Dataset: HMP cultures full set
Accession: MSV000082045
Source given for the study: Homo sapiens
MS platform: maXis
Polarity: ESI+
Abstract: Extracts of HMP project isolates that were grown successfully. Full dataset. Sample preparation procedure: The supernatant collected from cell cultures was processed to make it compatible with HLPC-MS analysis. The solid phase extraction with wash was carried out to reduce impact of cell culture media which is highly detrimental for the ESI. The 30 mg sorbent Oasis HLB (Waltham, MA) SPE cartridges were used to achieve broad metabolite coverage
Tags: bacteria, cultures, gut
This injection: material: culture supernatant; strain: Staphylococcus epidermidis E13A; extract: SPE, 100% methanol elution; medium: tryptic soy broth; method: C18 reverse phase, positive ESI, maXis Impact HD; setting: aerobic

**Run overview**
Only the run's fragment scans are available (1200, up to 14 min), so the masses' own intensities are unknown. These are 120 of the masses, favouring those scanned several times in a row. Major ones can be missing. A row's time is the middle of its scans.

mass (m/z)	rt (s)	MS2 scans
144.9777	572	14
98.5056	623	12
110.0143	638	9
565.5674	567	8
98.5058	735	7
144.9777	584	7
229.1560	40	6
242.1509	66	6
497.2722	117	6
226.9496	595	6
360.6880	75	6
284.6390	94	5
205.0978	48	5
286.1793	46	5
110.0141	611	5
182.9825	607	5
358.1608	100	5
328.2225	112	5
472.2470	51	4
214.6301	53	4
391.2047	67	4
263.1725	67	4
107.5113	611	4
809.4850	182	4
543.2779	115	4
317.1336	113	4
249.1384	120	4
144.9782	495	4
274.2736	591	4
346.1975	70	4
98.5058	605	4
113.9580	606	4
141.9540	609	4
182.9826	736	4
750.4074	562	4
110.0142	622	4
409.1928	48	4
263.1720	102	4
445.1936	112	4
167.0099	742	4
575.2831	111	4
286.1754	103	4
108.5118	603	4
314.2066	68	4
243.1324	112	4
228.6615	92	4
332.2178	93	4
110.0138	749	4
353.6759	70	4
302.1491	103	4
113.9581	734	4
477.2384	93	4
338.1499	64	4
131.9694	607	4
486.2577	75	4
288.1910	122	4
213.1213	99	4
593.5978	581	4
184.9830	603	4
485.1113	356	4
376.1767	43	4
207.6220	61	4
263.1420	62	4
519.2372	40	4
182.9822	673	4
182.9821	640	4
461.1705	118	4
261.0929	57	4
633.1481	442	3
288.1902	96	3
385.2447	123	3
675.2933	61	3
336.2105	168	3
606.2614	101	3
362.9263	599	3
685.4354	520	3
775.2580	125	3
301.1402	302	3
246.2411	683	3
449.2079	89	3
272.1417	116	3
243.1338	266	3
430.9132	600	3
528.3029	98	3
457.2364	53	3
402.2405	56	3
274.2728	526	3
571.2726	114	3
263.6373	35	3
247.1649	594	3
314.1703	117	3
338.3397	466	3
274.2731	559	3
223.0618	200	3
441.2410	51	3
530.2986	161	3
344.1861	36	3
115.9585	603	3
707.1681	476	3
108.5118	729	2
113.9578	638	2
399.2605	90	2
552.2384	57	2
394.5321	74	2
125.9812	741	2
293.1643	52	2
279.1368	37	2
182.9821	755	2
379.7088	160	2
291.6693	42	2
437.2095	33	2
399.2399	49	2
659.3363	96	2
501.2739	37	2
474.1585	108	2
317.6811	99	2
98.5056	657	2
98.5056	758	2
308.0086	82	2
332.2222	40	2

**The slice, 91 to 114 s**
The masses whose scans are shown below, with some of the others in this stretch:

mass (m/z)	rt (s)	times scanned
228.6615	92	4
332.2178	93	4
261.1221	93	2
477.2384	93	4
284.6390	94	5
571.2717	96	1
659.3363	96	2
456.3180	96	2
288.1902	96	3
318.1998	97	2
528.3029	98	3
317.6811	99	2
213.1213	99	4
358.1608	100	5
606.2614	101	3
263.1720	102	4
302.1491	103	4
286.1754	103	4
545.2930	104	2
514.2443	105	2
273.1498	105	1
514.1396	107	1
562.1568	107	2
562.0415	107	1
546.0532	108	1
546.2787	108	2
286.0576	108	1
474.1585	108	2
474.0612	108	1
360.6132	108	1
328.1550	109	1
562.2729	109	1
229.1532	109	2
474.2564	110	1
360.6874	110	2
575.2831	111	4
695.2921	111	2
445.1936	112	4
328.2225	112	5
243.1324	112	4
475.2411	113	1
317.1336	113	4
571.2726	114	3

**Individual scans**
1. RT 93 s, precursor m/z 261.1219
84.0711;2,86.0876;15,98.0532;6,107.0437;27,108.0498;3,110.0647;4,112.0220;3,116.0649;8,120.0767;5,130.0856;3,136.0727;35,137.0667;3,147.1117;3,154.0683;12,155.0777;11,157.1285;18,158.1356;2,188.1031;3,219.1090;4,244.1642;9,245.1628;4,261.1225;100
Tentative composition C14H17N2O3+. This scan alone may not settle the call.

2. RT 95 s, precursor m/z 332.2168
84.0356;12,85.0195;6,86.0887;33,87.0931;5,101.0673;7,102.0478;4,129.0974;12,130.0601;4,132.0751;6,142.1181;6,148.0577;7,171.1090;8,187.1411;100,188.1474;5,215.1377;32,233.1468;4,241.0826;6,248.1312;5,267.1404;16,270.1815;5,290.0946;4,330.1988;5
Tentative composition C15H30N3O5+. This scan alone may not settle the call.

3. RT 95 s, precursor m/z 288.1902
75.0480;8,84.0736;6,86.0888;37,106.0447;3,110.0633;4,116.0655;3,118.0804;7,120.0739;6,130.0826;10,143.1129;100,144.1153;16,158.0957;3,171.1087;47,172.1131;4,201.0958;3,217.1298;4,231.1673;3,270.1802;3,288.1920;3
C13H26N3O4+; most likely C13H25N3O4 as [M+H]+. No structure assigned. Some main peaks are unassigned, so the spectrum may be mixed.

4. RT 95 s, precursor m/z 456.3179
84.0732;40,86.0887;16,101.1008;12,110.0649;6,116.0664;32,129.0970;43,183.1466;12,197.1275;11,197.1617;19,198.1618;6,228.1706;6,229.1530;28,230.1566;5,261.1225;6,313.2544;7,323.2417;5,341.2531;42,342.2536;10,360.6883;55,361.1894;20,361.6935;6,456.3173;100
Tentative composition C22H42N5O5+. This scan alone may not settle the call.

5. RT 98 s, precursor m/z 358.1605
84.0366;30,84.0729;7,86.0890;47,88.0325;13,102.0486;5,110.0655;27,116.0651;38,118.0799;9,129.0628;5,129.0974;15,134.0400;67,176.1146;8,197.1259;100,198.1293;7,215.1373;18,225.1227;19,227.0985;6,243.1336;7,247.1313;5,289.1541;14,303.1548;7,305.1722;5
Tentative composition C15H24N3O7+. This spectrum alone may not be enough to confirm it. Some main peaks are unassigned, so the spectrum may be mixed.

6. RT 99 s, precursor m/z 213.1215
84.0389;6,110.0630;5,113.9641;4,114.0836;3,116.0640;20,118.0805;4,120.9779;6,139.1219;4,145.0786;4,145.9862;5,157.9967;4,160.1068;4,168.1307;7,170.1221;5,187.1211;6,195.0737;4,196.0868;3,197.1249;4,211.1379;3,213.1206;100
Mass differences fit C2H2O3 to 139.1219.

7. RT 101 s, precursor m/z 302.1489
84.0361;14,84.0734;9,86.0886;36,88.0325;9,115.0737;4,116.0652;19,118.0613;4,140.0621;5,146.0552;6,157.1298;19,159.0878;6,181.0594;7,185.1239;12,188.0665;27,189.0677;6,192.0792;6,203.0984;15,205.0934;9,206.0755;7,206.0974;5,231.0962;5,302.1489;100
Ion formula C16H20N3O3+; adduct and structure open. This scan alone may not settle the call. Some main peaks are unassigned, so the spectrum may be mixed.

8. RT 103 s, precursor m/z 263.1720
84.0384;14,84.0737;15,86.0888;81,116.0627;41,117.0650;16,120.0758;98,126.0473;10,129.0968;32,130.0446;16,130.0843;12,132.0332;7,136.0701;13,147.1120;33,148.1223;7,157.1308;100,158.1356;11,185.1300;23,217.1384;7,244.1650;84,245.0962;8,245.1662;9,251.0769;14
By mass alone: 147.1120 C6H15N2O2+.

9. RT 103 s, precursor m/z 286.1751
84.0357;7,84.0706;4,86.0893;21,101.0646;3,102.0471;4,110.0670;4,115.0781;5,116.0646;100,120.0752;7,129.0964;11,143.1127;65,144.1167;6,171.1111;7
Tentative composition C13H24N3O4+. Some main peaks are unassigned, so the spectrum may be mixed.

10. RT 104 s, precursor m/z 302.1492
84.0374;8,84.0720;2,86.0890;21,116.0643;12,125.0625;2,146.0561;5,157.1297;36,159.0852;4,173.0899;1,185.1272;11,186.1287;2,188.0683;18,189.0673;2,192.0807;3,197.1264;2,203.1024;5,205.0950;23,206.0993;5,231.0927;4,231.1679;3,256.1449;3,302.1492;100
Ion formula C16H20N3O3+; adduct and structure open. This scan alone may not settle the call.

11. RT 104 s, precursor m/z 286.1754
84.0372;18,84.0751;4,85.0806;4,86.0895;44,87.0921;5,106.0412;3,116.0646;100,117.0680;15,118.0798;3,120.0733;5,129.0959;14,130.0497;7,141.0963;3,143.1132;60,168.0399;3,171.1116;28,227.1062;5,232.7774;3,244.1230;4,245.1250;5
Tentative composition C13H24N3O4+. Some main peaks are unassigned, so the spectrum may be mixed.

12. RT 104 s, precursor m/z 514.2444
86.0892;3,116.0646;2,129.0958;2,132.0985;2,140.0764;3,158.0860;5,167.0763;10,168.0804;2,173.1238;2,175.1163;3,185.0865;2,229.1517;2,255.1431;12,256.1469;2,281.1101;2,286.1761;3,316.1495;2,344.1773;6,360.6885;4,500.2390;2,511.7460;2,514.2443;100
Tentative composition C21H36N7O6S+. This scan alone may not settle the call. Estimated probability 0.67.
Annotated peaks:
  m/z 281.1101 C17H17N2S+
  m/z 344.1773 C19H26N3OS+
  m/z 514.2443 C21H36N7O6S+ precursor

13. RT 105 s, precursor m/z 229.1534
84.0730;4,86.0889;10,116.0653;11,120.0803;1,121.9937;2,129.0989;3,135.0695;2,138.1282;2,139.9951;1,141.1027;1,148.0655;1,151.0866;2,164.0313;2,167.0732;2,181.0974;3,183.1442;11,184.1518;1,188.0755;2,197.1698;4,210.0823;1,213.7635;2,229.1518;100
By mass alone: 141.1027 C7H13N2O+, 138.1282 C9H16N+.

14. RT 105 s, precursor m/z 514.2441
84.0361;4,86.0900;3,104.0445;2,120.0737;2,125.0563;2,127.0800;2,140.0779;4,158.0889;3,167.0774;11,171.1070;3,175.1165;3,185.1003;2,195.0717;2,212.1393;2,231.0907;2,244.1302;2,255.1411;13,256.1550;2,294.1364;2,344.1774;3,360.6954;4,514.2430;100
C21H36N7O6S+; most likely C21H35N7O6S as [M+H]+. No structure assigned. This scan alone may not settle the call. Estimated probability 0.74.
Annotated peaks:
  m/z 185.1003 C10H17OS+
  m/z 195.0717 C4H11N4O5+
  m/z 212.1393 C10H18N3O2+
  m/z 344.1774 C19H26N3OS+
  m/z 514.2430 C21H36N7O6S+ precursor

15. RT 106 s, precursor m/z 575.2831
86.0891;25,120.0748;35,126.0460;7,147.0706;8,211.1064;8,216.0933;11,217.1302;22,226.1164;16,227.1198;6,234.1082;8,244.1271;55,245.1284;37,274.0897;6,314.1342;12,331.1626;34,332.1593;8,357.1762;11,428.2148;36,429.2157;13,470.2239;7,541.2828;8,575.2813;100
[M+H]+ of C27H38N6O8; probably NC(=O)CCC(NC(=O)C1CCCN1C(=O)C1CCCN1C(=O)C(N)Cc1ccccc1)C(=O)NC(CO)C(=O)O or a near isomer. Estimated probability 0.71. Class: Polypeptides.
Annotated peaks:
  m/z 126.0460 C10H6+•
  m/z 211.1064 C10H15N2O3+
  m/z 234.1082 C8H16N3O5+
  m/z 245.1284 C14H17N2O2+
  m/z 314.1342 C13H20N3O6+
  m/z 332.1593 C17H22N3O4+
  m/z 357.1762 C15H25N4O6+
  m/z 575.2813 C27H39N6O8+ precursor

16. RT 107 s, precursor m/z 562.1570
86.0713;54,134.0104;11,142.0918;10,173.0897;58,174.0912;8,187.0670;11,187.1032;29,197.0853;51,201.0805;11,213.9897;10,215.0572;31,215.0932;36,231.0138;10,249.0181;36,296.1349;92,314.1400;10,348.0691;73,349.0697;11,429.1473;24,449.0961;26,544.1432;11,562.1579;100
Mass differences fit H2O to 544.1432.

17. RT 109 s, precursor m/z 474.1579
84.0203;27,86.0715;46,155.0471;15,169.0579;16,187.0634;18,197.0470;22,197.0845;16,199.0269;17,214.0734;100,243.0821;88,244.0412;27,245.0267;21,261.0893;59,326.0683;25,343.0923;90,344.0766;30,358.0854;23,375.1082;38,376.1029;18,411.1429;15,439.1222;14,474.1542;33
Mass differences fit H2O + NH3 to 439.1222.

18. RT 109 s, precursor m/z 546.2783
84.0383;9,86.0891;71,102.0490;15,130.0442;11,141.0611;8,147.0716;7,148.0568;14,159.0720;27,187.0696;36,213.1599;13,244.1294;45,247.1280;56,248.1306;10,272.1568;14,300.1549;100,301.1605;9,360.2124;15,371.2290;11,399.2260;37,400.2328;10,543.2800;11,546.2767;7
C23H40N5O10+; most likely C23H39N5O10 as [M+H]+. No structure assigned. This scan alone may not settle the call. Estimated probability 0.92.
Annotated peaks:
  m/z 213.1599 C11H21N2O2+
  m/z 244.1294 C10H18N3O4+
  m/z 247.1280 C10H19N2O5+
  m/z 272.1568 C7H22N5O6+
  m/z 300.1549 C13H22N3O5+
  m/z 360.2124 C16H30N3O6+
  m/z 546.2767 C23H40N5O10+ precursor

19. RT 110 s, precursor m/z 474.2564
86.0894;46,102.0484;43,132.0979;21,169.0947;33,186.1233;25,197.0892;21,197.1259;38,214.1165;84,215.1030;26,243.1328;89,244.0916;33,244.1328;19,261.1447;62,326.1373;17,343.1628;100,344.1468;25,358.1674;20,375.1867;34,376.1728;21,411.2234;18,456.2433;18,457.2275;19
Mass differences fit NH3 to 457.2275, H2O to 456.2433.

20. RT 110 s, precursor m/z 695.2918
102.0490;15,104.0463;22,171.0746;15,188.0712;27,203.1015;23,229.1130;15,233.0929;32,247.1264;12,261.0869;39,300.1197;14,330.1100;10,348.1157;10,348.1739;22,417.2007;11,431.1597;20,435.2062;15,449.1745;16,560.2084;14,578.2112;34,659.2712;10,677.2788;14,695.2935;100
Formula candidates: C35H43N4O11+, score 0.18. Mass differences fit H2O to 677.2788, 2 H2O to 659.2712.

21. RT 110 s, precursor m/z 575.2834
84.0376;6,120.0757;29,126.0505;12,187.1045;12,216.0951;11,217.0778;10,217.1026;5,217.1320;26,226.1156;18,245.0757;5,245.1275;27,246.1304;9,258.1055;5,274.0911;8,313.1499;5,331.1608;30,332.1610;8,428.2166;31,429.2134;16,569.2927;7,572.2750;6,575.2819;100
[M+H]+ of C27H38N6O8; probably NC(=O)CCC(NC(=O)C1CCCN1C(=O)C1CCCN1C(=O)C(N)Cc1ccccc1)C(=O)NC(CO)C(=O)O or a near isomer. Estimated probability 0.70. Class: Polypeptides.
Annotated peaks:
  m/z 120.0757 C3H10N3O2+
  m/z 216.0951 C6H12N6O3+•
  m/z 217.1026 C6H13N6O3+
  m/z 217.1320 C13H17N2O+
  m/z 245.1275 C14H17N2O2+
  m/z 313.1499 C13H21N4O5+
  m/z 331.1608 C13H23N4O6+
  m/z 428.2166 C23H30N3O5+
  m/z 429.2134 C22H29N4O5+
  m/z 575.2819 C27H39N6O8+ precursor

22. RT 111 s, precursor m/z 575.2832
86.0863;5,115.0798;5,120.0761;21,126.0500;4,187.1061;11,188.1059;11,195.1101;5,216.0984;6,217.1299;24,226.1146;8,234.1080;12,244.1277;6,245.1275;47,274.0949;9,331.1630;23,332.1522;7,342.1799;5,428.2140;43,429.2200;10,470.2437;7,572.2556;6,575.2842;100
[M+H]+ of C27H38N6O8; probably NC(=O)CCC(NC(=O)C1CCCN1C(=O)C1CCCN1C(=O)C(N)Cc1ccccc1)C(=O)NC(CO)C(=O)O or a near isomer. Estimated probability 0.72. Class: Polypeptides.
Annotated peaks:
  m/z 120.0761 C3H10N3O2+
  m/z 188.1059 C12H14NO+
  m/z 217.1299 C8H17N4O3+
  m/z 226.1146 C5H16N5O5+
  m/z 234.1080 C8H16N3O5+
  m/z 244.1277 C10H18N3O4+
  m/z 245.1275 C14H17N2O2+
  m/z 331.1630 C18H23N2O4+
  m/z 332.1522 C21H20N2O2+•
  m/z 342.1799 C19H24N3O3+
  m/z 470.2437 C20H34N6O7+•
  m/z 575.2842 C27H39N6O8+ precursor

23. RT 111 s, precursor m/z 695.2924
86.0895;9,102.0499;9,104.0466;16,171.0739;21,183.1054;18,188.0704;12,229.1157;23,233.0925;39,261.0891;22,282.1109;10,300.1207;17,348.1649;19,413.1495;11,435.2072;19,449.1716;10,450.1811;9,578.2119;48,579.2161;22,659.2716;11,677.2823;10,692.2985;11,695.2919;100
Mass differences fit H2O to 677.2823, 2 H2O to 659.2716.

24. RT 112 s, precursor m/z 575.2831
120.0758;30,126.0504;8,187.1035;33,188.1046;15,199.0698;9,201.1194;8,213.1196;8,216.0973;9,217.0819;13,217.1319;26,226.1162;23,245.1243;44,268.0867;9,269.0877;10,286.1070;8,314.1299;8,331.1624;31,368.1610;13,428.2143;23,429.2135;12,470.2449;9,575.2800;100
Tentatively NC(=O)CCC(NC(=O)C1CCCN1C(=O)C1CCCN1C(=O)C(N)Cc1ccccc1)C(=O)NC(CO)C(=O)O or a related isomer (C27H38N6O8, [M+H]+). Estimated probability 0.70. Class: Polypeptides. This scan alone may not settle the call.
Annotated peaks:
  m/z 120.0758 C3H10N3O2+
  m/z 199.0698 C8H11N2O4+
  m/z 213.1196 C5H17N4O5+
  m/z 216.0973 C8H14N3O4+
  m/z 217.1319 C13H17N2O+
  m/z 245.1243 C9H17N4O4+
  m/z 269.0877 C10H13N4O5+
  m/z 429.2135 C22H29N4O5+
  m/z 470.2449 C22H36N3O8+
  m/z 575.2800 C27H39N6O8+ precursor

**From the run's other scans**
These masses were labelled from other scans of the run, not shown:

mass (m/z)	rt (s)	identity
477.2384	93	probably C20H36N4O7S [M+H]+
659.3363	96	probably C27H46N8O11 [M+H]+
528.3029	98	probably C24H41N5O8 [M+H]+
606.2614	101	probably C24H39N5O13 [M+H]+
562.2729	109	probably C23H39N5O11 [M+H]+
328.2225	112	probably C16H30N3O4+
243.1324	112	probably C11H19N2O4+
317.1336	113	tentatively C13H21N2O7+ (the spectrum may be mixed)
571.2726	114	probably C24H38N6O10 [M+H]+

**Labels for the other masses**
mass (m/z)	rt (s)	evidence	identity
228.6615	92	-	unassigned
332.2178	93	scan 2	tentatively C15H30N3O5+
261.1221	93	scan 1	tentatively C14H17N2O3+
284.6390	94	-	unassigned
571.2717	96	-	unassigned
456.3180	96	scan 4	tentatively C22H42N5O5+
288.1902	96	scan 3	probably C13H25N3O4 [M+H]+ (the spectrum may be mixed)
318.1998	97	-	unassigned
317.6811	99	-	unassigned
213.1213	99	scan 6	unassigned
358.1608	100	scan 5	tentatively C15H24N3O7+ (the spectrum may be mixed)
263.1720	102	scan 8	unassigned
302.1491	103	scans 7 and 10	probably C16H20N3O3+ (the spectrum may be mixed)
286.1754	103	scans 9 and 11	tentatively C13H24N3O4+ (the spectrum may be mixed)
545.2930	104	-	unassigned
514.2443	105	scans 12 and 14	probably C21H35N7O6S [M+H]+
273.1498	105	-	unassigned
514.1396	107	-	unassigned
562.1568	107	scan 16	unassigned
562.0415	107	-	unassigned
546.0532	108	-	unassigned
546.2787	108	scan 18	probably C23H39N5O10 [M+H]+
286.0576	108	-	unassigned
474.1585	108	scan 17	unassigned
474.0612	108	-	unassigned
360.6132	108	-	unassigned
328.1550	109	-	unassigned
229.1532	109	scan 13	unassigned
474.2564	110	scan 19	unassigned
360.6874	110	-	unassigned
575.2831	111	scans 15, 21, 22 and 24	likely NC(=O)CCC(NC(=O)C1CCCN1C(=O)C1CCCN1C(=O)C(N)Cc1ccccc1)C(=O)NC(CO)C(=O)O or an isomer, C27H38N6O8 [M+H]+
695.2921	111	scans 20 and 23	unassigned
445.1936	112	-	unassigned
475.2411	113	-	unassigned